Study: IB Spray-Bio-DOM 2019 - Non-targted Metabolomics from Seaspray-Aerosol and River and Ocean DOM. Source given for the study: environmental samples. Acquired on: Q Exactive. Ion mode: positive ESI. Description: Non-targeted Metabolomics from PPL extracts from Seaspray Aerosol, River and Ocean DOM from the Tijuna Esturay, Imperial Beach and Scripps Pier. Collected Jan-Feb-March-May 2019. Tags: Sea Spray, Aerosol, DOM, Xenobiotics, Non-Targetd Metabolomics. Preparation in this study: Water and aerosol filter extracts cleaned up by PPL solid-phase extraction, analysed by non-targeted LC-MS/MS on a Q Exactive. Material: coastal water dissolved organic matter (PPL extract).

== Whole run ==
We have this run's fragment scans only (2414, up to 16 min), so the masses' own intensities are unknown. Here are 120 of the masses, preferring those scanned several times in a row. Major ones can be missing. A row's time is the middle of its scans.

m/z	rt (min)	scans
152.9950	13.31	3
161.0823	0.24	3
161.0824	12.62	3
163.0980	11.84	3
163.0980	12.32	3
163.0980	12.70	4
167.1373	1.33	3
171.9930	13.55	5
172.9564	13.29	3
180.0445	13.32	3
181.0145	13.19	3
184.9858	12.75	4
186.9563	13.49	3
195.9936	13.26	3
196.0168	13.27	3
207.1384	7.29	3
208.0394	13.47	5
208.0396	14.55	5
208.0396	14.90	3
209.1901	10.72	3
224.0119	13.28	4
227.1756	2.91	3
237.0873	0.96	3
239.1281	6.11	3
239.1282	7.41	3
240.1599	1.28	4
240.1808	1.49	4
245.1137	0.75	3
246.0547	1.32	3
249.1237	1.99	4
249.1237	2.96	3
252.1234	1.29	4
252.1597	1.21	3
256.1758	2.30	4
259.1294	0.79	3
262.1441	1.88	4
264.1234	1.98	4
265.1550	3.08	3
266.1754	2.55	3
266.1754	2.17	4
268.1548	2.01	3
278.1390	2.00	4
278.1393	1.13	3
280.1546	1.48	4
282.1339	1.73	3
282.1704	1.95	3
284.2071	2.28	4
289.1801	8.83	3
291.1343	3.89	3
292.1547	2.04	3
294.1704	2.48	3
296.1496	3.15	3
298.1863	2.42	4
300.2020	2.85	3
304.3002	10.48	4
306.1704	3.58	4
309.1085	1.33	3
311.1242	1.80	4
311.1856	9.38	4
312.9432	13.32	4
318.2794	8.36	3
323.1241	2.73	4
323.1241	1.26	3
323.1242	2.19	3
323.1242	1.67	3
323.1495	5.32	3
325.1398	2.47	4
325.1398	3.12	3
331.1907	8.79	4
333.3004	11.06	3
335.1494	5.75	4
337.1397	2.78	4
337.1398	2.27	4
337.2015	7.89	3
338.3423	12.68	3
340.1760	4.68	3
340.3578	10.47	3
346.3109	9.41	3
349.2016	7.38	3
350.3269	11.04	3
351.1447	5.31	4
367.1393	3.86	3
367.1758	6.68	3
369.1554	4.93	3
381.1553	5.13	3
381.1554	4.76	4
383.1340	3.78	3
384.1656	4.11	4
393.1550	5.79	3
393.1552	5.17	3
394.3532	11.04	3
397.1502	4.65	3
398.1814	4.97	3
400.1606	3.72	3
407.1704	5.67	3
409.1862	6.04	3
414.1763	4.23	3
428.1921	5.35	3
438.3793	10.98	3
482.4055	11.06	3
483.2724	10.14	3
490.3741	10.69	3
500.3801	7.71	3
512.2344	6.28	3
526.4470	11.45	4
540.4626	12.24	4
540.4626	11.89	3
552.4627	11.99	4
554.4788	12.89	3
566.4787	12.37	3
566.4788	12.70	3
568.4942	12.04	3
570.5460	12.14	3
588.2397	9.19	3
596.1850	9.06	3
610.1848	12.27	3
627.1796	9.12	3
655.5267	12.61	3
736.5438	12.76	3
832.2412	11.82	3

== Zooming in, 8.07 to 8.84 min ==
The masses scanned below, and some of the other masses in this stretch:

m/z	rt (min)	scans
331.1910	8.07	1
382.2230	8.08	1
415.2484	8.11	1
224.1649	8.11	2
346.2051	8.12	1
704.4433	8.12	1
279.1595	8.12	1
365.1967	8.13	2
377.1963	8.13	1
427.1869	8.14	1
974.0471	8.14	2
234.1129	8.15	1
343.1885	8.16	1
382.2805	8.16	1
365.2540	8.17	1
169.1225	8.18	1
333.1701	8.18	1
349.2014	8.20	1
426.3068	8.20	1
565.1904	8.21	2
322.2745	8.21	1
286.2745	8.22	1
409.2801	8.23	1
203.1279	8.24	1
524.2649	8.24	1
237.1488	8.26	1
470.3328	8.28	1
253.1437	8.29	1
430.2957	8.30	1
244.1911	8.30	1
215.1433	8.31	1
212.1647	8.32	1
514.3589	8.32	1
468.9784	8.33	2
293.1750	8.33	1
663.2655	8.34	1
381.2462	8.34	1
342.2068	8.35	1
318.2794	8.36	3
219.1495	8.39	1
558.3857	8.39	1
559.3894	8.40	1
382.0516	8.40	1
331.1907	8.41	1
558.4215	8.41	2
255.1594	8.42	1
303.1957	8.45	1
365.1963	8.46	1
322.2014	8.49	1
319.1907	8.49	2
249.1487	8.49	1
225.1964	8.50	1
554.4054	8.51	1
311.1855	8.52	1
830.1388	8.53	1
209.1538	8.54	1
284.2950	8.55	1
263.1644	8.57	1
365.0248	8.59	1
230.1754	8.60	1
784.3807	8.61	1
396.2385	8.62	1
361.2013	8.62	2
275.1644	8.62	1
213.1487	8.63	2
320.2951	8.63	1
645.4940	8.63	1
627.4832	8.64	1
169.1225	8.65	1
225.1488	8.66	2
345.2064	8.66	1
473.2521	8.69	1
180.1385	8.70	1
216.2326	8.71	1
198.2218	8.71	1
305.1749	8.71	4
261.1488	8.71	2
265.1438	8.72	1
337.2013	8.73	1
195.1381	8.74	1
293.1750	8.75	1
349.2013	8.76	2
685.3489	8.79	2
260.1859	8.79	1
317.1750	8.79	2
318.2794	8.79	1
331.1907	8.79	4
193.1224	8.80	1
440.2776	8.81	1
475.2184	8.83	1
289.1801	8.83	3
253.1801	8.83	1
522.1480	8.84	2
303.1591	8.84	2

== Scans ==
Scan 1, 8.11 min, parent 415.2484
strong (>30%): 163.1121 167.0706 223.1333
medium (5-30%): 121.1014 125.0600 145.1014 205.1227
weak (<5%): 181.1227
Ion formula C25H35O5+; adduct and structure open.
Peak formulas, by exact mass:
- 121.1014: C9H13+
- 125.0600: C7H9O2+
- 145.1014: C11H13+
- 163.1121: C11H15O+
- 167.0706: C9H11O3+
- 181.1227: C11H17O2+
- 205.1227: C13H17O2+
- 223.1333: C13H19O3+

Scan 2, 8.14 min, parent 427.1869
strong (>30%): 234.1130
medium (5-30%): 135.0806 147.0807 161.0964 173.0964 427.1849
Ion formula C23H27N2O6+; adduct and structure open.
Peak formulas, by exact mass:
- 135.0806: C9H11O+
- 147.0807: C10H11O+
- 161.0964: C11H13O+
- 173.0964: C12H13O+
- 234.1130: C13H16NO3+
- 427.1849: C23H27N2O6+ precursor

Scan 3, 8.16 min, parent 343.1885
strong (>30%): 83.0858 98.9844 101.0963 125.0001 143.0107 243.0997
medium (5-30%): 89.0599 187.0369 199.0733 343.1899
Tentatively bis(2-butoxyethyl) 2-hydroxyethyl phosphate, CCCCOCCOP(=O)(OCCO)OCCOCCCC (C14H31O7P, [M+H]+). Class: Organic phosphoric acids and derivatives.
Structure candidates for C14H31O7P [M+H]+, most likely first:
- bis(2-butoxyethyl) 2-hydroxyethyl phosphate, CCCCOCCOP(=O)(OCCO)OCCOCCCC (0.63)
- CCCCOCCOCCOP(=O)(O)OCCOCCCC (in silico) (0.05)
- not listed (0.32)
Peak formulas, by exact mass:
- 83.0858: C6H11+
- 89.0599: C4H9O2+
- 98.9844: H4O4P+
- 101.0963: C6H13O+
- 125.0001: C2H6O4P+
- 143.0107: C2H8O5P+
- 187.0369: C4H12O6P+
- 199.0733: C6H16O5P+
- 243.0997: C8H20O6P+
- 343.1899: C14H32O7P+ precursor

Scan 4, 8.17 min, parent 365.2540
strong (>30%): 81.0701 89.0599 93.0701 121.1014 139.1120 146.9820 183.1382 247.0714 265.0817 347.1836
Ion C18H37O7+, likely [M+H]+ of C18H36O7; structure open.
Peak formulas, by exact mass:
- 81.0701: C6H9+
- 89.0599: C4H9O2+
- 93.0701: C7H9+
- 121.1014: C9H13+
- 139.1120: C9H15O+
- 183.1382: C11H19O2+

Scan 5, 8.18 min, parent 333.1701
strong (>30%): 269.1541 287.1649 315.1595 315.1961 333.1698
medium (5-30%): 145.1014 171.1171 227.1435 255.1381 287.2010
Ion formula C19H25O5+; adduct and structure open.
Peak formulas, by exact mass:
- 145.1014: C11H13+
- 171.1171: C13H15+
- 227.1435: C16H19O+
- 255.1381: C17H19O2+
- 269.1541: C18H21O2+
- 287.1649: C18H23O3+
- 315.1595: C19H23O4+
- 333.1698: C19H25O5+ precursor

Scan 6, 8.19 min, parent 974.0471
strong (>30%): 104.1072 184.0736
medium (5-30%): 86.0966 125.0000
Low-mass fragments fit 104.1072 C5H14NO+, 86.0966 C5H12N+. Often a marker: 104.1072 (choline); isomers are possible. Formula: undetermined. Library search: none.

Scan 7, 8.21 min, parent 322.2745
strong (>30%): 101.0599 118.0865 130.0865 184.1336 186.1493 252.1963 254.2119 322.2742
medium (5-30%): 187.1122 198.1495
Ion C20H36NO2+, likely [M+H]+ of C20H35NO2; structure open.
Peak formulas, by exact mass:
- 101.0599: C5H9O2+
- 118.0865: C5H12NO2+
- 130.0865: C6H12NO2+
- 184.1336: C10H18NO2+
- 186.1493: C10H20NO2+
- 198.1495: C11H20NO2+
- 252.1963: C15H26NO2+
- 254.2119: C15H28NO2+
- 322.2742: C20H36NO2+ precursor

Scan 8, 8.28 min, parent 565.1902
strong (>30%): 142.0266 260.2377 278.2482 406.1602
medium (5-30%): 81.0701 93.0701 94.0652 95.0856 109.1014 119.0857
Low-mass fragments fit 119.0857 C9H11+, 109.1014 C8H13+, 95.0856 C7H11+, 94.0652 C6H8N+, 93.0701 C7H9+, 81.0701 C6H9+. Formula: undetermined. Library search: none.

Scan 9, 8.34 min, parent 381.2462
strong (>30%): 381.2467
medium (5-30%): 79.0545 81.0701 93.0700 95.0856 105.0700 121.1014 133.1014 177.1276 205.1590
Ranked ion formulas (unconfirmed): C22H37O3S+, score 0.57. Under C22H37O3S+: fragments: 205.1590 C14H21O+, 177.1276 C12H17O+, 133.1014 C10H13+, 121.1014 C9H13+, 105.0700 C8H9+, 95.0856 C7H11+, 93.0700 C7H9+, 81.0701 C6H9+, 79.0545 C6H7+. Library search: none.

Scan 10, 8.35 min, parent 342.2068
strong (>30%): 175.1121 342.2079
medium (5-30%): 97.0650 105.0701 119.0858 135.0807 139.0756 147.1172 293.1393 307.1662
Ion C21H28NO3+, likely [M+NH4]+ of C21H24O3; structure open.
Peak formulas, by exact mass:
- 97.0650: C6H9O+
- 105.0701: C8H9+
- 119.0858: C9H11+
- 135.0807: C9H11O+
- 139.0756: C8H11O2+
- 147.1172: C11H15+
- 175.1121: C12H15O+
- 342.2079: C21H28NO3+ precursor

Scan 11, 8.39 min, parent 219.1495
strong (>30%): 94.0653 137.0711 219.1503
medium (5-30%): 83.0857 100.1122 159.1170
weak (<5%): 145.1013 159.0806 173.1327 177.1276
Likely 1-cyclohexyl-3-phenylurea, O=C(Nc1ccccc1)NC1CCCCC1 (C13H18N2O, [M+H]+). Class: Benzene and substituted derivatives.
Structure candidates for C13H18N2O [M+H]+, most likely first:
- 1-cyclohexyl-3-phenylurea, O=C(Nc1ccccc1)NC1CCCCC1 (0.77)
- not listed (0.23)
Peak formulas, by exact mass:
- 83.0857: C6H11+
- 94.0653: C6H8N+
- 100.1122: C6H14N+
- 137.0711: C7H9N2O+
- 145.1013: C11H13+
- 159.0806: C11H11O+
- 159.1170: C12H15+
- 177.1276: C12H17O+
- 219.1503: C13H19N2O+ precursor

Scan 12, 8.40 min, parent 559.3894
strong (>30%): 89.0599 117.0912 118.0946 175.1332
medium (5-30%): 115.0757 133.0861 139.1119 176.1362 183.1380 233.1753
Ion C26H56NO11+, likely [M+NH4]+ of C26H52O11; structure open. The selected precursor is its M+1 isotope peak.

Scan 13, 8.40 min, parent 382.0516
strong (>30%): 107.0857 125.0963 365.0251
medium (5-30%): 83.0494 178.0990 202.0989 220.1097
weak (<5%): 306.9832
Precursor loses NH3 to 365.0251. Low-mass fragments fit 125.0963 C8H13O+, 107.0857 C8H11+, 83.0494 C5H7O+. Ranked ion formulas (unconfirmed): C17H17ClNO5S+, score 0.08. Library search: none.

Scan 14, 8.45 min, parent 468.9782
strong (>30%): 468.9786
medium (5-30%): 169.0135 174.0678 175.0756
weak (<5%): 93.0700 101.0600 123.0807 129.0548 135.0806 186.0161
Low-mass fragments fit 135.0806 C9H11O+, 129.0548 C6H9O3+, 123.0807 C8H11O+, 101.0600 C5H9O2+, 93.0700 C7H9+. Formula: undetermined. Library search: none.

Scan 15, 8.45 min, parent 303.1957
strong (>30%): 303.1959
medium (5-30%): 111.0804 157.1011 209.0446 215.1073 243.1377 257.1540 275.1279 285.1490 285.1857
Ion formula C19H27O3+; adduct and structure open.
Peak formulas, by exact mass:
- 111.0804: C7H11O+
- 157.1011: C12H13+
- 215.1073: C14H15O2+
- 243.1377: C16H19O2+
- 257.1540: C17H21O2+
- 285.1857: C19H25O2+
- 303.1959: C19H27O3+ precursor

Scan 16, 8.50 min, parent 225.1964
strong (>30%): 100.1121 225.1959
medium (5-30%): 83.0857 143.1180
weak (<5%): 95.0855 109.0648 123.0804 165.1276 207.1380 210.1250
Likely Dicyclohexylurea, O=C(NC1CCCCC1)NC1CCCCC1 (C13H24N2O, [M+H]+). Class: Organic carbonic acids and derivatives.
Structure candidates for C13H24N2O [M+H]+, most likely first:
- Dicyclohexylurea, O=C(NC1CCCCC1)NC1CCCCC1 (0.71)
- not listed (0.29)
Peak formulas, by exact mass:
- 83.0857: C6H11+ from *C1CCCCC1
- 95.0855: C7H11+
- 100.1121: C6H14N+ from *NC1CCCCC1
- 109.0648: C7H9O+
- 123.0804: C8H11O+
- 143.1180: C7H15N2O+ from *NC(=O)NC1CCCCC1
- 165.1276: C11H17O+
- 225.1959: C13H25N2O+ precursor

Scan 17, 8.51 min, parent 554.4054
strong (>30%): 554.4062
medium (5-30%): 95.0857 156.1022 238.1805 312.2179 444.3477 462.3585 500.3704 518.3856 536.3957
Ion C31H56NO7+, likely [M+H]+ of C31H55NO7; structure open.
Peak formulas, by exact mass:
- 95.0857: C7H11+
- 156.1022: C8H14NO2+
- 238.1805: C14H24NO2+
- 312.2179: C17H30NO4+
- 444.3477: C28H46NO3+
- 462.3585: C28H48NO4+
- 518.3856: C31H52NO5+
- 536.3957: C31H54NO6+
- 554.4062: C31H56NO7+ precursor

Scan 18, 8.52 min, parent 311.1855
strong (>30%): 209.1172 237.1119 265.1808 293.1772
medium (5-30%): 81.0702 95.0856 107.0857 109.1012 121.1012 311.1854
Ion C17H27O5+, likely [M+H]+ of C17H26O5; structure open.
Peak formulas, by exact mass:
- 81.0702: C6H9+
- 95.0856: C7H11+
- 107.0857: C8H11+
- 109.1012: C8H13+
- 121.1012: C9H13+
- 209.1172: C12H17O3+
- 237.1119: C13H17O4+
- 265.1808: C16H25O3+
- 311.1854: C17H27O5+ precursor

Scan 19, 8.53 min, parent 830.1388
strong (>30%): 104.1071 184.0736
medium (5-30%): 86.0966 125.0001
Low-mass fragments fit 104.1071 C5H14NO+, 86.0966 C5H12N+. Often a marker: 104.1071 (choline); isomers are possible. Formula: undetermined. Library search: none.

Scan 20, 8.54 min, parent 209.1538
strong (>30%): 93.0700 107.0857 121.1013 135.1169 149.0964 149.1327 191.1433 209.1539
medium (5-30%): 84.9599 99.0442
Ion formula C13H21O2+; adduct and structure open.
Peak formulas, by exact mass:
- 93.0700: C7H9+
- 99.0442: C5H7O2+
- 107.0857: C8H11+
- 121.1013: C9H13+
- 135.1169: C10H15+
- 149.0964: C10H13O+
- 149.1327: C11H17+
- 191.1433: C13H19O+
- 209.1539: C13H21O2+ precursor

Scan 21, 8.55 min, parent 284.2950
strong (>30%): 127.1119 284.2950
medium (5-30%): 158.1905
Ion formula C18H38NO+; adduct and structure open.
Peak formulas, by exact mass:
- 127.1119: C8H15O+
- 158.1905: C10H24N+
- 284.2950: C18H38NO+ precursor

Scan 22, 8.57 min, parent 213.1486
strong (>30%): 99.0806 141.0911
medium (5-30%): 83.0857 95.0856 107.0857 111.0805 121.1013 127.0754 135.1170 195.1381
Ion formula C12H21O3+; adduct and structure open.
Peak formulas, by exact mass:
- 83.0857: C6H11+
- 95.0856: C7H11+
- 99.0806: C6H11O+
- 107.0857: C8H11+
- 111.0805: C7H11O+
- 121.1013: C9H13+
- 127.0754: C7H11O2+
- 135.1170: C10H15+
- 141.0911: C8H13O2+
- 195.1381: C12H19O2+

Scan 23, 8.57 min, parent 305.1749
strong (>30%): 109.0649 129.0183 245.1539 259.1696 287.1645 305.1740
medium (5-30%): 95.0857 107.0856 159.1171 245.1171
Ion formula C18H25O4+; adduct and structure open.
Peak formulas, by exact mass:
- 95.0857: C7H11+
- 107.0856: C8H11+
- 109.0649: C7H9O+
- 129.0183: C5H5O4+
- 159.1171: C12H15+
- 245.1171: C15H17O3+
- 245.1539: C16H21O2+
- 259.1696: C17H23O2+
- 287.1645: C18H23O3+
- 305.1740: C18H25O4+ precursor

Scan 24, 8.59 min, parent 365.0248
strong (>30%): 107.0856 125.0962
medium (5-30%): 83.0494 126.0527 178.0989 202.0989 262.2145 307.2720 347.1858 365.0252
Low-mass fragments fit 125.0962 C8H13O+, 107.0856 C8H11+, 83.0494 C5H7O+. Ranked ion formulas (unconfirmed): C14H14BrN4O3+, score 0.25; C17H14ClO5S+, score 0.09. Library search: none.

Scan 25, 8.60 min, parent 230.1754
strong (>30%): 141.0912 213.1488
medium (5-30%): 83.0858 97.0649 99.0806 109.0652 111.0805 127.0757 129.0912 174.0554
Ion C12H24NO3+, likely [M+NH4]+ of C12H20O3; structure open.
Peak formulas, by exact mass:
- 83.0858: C6H11+
- 97.0649: C6H9O+
- 99.0806: C6H11O+
- 109.0652: C7H9O+
- 111.0805: C7H11O+
- 127.0757: C7H11O2+
- 129.0912: C7H13O2+
- 141.0912: C8H13O2+
- 213.1488: C12H21O3+

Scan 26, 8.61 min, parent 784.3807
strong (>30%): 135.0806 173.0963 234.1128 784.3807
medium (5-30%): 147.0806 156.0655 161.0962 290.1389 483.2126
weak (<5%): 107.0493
Low-mass fragments fit 156.0655 C7H10NO3+, 135.0806 C9H11O+, 107.0493 C7H7O+. Formula: undetermined. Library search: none.

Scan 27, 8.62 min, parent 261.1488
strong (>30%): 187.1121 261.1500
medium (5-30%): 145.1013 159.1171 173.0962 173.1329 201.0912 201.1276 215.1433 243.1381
Ion formula C16H21O3+; adduct and structure open.
Peak formulas, by exact mass:
- 145.1013: C11H13+
- 159.1171: C12H15+
- 173.0962: C12H13O+
- 173.1329: C13H17+
- 187.1121: C13H15O+
- 201.0912: C13H13O2+
- 201.1276: C14H17O+
- 215.1433: C15H19O+
- 243.1381: C16H19O2+
- 261.1500: C16H21O3+ precursor

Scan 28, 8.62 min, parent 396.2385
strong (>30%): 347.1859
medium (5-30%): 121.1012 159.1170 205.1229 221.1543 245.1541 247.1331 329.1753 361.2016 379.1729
Ion C21H34NO6+, likely [M+NH4]+ of C21H30O6; structure open.
Peak formulas, by exact mass:
- 121.1012: C9H13+
- 159.1170: C12H15+
- 205.1229: C13H17O2+
- 221.1543: C14H21O2+
- 245.1541: C16H21O2+
- 247.1331: C15H19O3+
- 329.1753: C20H25O4+
- 347.1859: C20H27O5+
- 361.2016: C21H29O5+

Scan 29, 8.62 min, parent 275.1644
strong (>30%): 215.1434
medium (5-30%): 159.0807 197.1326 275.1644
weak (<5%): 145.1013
Ion formula C17H23O3+; adduct and structure open.
Peak formulas, by exact mass:
- 145.1013: C11H13+
- 159.0807: C11H11O+
- 197.1326: C15H17+
- 215.1434: C15H19O+
- 275.1644: C17H23O3+ precursor

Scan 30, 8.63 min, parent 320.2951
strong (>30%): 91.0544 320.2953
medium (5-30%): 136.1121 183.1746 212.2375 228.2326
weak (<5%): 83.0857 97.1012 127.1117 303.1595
Ion formula C21H38NO+; adduct and structure open. Class: Benzene and substituted derivatives.
Peak formulas, by exact mass:
- 83.0857: C6H11+
- 91.0544: C7H7+
- 97.1012: C7H13+
- 127.1117: C8H15O+
- 136.1121: C9H14N+
- 183.1746: C12H23O+
- 212.2375: C14H30N+
- 228.2326: C14H30NO+
- 320.2953: C21H38NO+ precursor

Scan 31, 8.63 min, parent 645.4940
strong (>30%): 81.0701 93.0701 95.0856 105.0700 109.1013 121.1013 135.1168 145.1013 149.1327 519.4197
Tentative composition C36H69O9+. Another ion of the same compound would help confirm this.
Peak formulas, by exact mass:
- 81.0701: C6H9+
- 93.0701: C7H9+
- 95.0856: C7H11+
- 105.0700: C8H9+
- 109.1013: C8H13+
- 121.1013: C9H13+
- 135.1168: C10H15+
- 145.1013: C11H13+
- 149.1327: C11H17+

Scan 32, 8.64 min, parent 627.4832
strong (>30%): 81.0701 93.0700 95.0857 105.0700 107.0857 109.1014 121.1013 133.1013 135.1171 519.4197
Ion C36H67O8+, likely [M+H]+ of C36H66O8; structure open.
Peak formulas, by exact mass:
- 81.0701: C6H9+
- 93.0700: C7H9+
- 95.0857: C7H11+
- 105.0700: C8H9+
- 107.0857: C8H11+
- 109.1014: C8H13+
- 121.1013: C9H13+
- 133.1013: C10H13+
- 135.1171: C10H15+

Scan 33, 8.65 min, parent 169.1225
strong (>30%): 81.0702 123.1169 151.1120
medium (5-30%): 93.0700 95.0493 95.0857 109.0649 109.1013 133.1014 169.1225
Ion C10H17O2+, likely [M+H]+ of C10H16O2; structure open.
Structure candidates for C10H16O2 [M+H]+, most likely first:
- Chrysanthemic acid, CC(C)=CC1C(C(=O)O)C1(C)C (0.08)
- CC1COC(=O)C2C(C)CCC12 (0.07)
- not listed (0.85)
Peak formulas, by exact mass:
- 81.0702: C6H9+
- 93.0700: C7H9+
- 95.0493: C6H7O+
- 95.0857: C7H11+
- 109.0649: C7H9O+
- 109.1013: C8H13+
- 123.1169: C9H15+
- 133.1014: C10H13+
- 151.1120: C10H15O+
- 169.1225: C10H17O2+ precursor

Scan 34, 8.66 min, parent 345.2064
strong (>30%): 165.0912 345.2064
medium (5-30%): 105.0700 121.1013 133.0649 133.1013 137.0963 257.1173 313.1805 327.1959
Ion formula C21H29O4+; adduct and structure open.
Peak formulas, by exact mass:
- 105.0700: C8H9+
- 121.1013: C9H13+
- 133.0649: C9H9O+
- 133.1013: C10H13+
- 137.0963: C9H13O+
- 165.0912: C10H13O2+
- 257.1173: C16H17O3+
- 313.1805: C20H25O3+
- 327.1959: C21H27O3+
- 345.2064: C21H29O4+ precursor

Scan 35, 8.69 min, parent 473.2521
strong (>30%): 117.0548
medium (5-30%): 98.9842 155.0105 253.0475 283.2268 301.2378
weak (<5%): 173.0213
Tentatively the lipid LPG 14:0;O (C20H41O10P, [M+H]+).
Peak formulas, by exact mass:
- 98.9842: H4O4P+
- 117.0548: C5H9O3+
- 155.0105: C3H8O5P+
- 173.0213: C3H10O6P+
- 253.0475: C8H14O7P+
- 283.2268: C17H31O3+
- 301.2378: C17H33O4+

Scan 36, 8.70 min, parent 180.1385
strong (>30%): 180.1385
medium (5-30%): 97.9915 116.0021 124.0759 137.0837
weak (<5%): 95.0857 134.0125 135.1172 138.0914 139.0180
Ion formula C11H18NO+; adduct and structure open.

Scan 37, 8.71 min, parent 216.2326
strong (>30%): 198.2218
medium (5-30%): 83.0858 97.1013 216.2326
Tentatively the lipid SPB 13:0;O (C13H29NO, [M+H]+).
Peak formulas, by exact mass:
- 83.0858: C6H11+
- 97.1013: C7H13+
- 198.2218: C13H28N+
- 216.2326: C13H30NO+ precursor

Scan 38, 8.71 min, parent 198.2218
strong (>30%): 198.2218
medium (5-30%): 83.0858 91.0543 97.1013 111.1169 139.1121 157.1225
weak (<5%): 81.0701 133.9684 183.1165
Ion formula C13H28N+; adduct and structure open.

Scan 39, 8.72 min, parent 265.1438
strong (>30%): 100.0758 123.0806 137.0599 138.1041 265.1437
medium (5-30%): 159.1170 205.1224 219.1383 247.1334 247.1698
Ion formula C15H21O4+; adduct and structure open.
Peak formulas, by exact mass:
- 123.0806: C8H11O+
- 137.0599: C8H9O2+
- 159.1170: C12H15+
- 205.1224: C13H17O2+
- 219.1383: C14H19O2+
- 247.1334: C15H19O3+
- 265.1437: C15H21O4+ precursor

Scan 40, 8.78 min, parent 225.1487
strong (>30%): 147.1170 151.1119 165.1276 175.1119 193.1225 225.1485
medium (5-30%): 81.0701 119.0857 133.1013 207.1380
Ion formula C13H21O3+; adduct and structure open.
Peak formulas, by exact mass:
- 81.0701: C6H9+
- 119.0857: C9H11+
- 133.1013: C10H13+
- 147.1170: C11H15+
- 151.1119: C10H15O+
- 165.1276: C11H17O+
- 175.1119: C12H15O+
- 193.1225: C12H17O2+
- 207.1380: C13H19O2+
- 225.1485: C13H21O3+ precursor

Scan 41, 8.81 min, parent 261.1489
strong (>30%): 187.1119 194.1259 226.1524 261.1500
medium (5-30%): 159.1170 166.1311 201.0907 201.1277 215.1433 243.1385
Ion formula C16H21O3+; adduct and structure open.
Peak formulas, by exact mass:
- 159.1170: C12H15+
- 187.1119: C13H15O+
- 201.0907: C13H13O2+
- 201.1277: C14H17O+
- 215.1433: C15H19O+
- 243.1385: C16H19O2+
- 261.1500: C16H21O3+ precursor

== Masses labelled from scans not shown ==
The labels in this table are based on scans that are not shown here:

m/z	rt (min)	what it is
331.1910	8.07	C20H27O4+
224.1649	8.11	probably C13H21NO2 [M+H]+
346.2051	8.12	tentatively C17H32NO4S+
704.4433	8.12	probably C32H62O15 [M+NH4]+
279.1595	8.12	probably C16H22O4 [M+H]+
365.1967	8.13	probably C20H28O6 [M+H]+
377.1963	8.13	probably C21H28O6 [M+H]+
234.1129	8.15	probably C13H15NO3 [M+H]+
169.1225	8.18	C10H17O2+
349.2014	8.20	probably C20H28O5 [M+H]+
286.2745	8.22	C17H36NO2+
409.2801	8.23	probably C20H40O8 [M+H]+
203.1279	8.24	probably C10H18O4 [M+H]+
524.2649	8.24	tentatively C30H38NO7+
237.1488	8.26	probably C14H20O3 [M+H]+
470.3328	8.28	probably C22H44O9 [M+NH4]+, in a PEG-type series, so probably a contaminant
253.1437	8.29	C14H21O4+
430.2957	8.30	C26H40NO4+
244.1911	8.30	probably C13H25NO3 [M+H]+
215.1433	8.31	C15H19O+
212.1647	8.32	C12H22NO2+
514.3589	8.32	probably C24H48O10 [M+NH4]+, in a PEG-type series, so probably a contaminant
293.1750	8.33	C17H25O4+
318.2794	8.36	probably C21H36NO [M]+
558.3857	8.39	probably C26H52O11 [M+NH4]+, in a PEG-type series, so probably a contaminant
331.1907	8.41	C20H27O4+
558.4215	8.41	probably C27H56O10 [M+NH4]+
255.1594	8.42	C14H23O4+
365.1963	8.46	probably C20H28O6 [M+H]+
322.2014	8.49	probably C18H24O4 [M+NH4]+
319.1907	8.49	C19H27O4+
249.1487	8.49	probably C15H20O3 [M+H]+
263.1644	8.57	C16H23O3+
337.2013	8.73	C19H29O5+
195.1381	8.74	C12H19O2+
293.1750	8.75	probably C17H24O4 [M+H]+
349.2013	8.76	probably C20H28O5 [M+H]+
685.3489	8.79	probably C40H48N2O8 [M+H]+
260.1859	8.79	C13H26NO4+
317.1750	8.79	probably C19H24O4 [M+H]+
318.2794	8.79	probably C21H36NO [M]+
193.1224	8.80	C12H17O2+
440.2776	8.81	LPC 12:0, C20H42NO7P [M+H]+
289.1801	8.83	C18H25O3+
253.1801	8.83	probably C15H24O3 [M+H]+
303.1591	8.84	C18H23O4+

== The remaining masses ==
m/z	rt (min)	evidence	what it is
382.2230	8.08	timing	probably [M+NH4]+ of the molecule that gives 365.1967 (C20H28O6)
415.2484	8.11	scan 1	C25H35O5+
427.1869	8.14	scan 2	C23H27N2O6+
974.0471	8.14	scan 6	unknown
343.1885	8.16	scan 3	tentatively bis(2-butoxyethyl) 2-hydroxyethyl phosphate, C14H31O7P [M+H]+, usually a lab contaminant
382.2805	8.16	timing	probably [M+NH4]+ of the molecule that gives 365.2540 (C18H36O7)
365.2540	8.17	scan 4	probably C18H36O7 [M+H]+
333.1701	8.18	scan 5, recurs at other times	C19H25O5+ (perhaps background, or a peak's tail)
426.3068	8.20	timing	probably [M+NH4]+ of the molecule that gives 409.2801 (C20H40O8)
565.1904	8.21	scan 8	unknown
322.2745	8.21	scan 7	probably C20H35NO2 [M+H]+
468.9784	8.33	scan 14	unknown
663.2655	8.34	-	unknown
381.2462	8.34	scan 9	unknown
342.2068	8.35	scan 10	probably C21H24O3 [M+NH4]+
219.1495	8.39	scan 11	likely 1-cyclohexyl-3-phenylurea, C13H18N2O [M+H]+
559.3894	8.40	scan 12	perhaps an isotope peak of C26H56NO11+
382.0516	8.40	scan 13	unknown
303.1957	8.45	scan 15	C19H27O3+
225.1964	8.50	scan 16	likely Dicyclohexylurea, C13H24N2O [M+H]+, usually a lab contaminant
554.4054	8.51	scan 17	probably C31H55NO7 [M+H]+
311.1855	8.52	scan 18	probably C17H26O5 [M+H]+
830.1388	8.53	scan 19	unknown
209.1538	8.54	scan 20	C13H21O2+
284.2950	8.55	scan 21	C18H38NO+
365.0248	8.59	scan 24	unknown
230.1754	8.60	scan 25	probably C12H20O3 [M+NH4]+
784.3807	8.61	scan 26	unknown
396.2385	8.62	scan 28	probably C21H30O6 [M+NH4]+
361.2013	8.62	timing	probably [M+H-H2O]+ of the molecule that gives 396.2385 (C21H30O6)
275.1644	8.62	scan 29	C17H23O3+
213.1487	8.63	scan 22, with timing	probably [M+H]+ of the molecule that gives 230.1754 (C12H20O3)
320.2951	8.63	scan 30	C21H38NO+
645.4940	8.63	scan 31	tentatively C36H69O9+
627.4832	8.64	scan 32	probably C36H66O8 [M+H]+
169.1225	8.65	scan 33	probably C10H16O2 [M+H]+
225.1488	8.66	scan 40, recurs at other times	C13H21O3+ (perhaps background, or a peak's tail)
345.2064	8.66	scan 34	C21H29O4+
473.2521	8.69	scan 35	tentatively LPG 14:0;O, C20H41O10P [M+H]+
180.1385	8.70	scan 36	probably C11H18NO+
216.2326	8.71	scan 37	tentatively SPB 13:0;O, C13H29NO [M+H]+
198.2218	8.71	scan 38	probably C13H28N+
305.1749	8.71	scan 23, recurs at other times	C18H25O4+ (perhaps background, or a peak's tail)
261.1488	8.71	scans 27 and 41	C16H21O3+
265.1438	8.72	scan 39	C15H21O4+
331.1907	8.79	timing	probably [M+H-H2O]+ of the molecule that gives 349.2013 (C20H28O5)
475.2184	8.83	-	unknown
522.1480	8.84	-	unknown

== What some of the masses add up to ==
- At 8.13 min, 2 masses probably come from one molecule, C20H28O6: 365.1967 [M+H]+ and 382.2230 [M+NH4]+.
- At 8.17 min, 2 masses probably come from one molecule, C18H36O7: 365.2540 [M+H]+ and 382.2805 [M+NH4]+.
- At 8.23 min, 2 masses probably come from one molecule, C20H40O8: 409.2801 [M+H]+ and 426.3068 [M+NH4]+.
- At 8.60 min, 2 masses probably come from one molecule, C12H20O3: 230.1754 [M+NH4]+ and 213.1487 [M+H]+.
- At 8.62 min, 2 masses probably come from one molecule, C21H30O6: 396.2385 [M+NH4]+ and 361.2013 [M+H-H2O]+.
- At 8.76 min, 2 masses probably come from one molecule, C20H28O5: 349.2013 [M+H]+ and 331.1907 [M+H-H2O]+.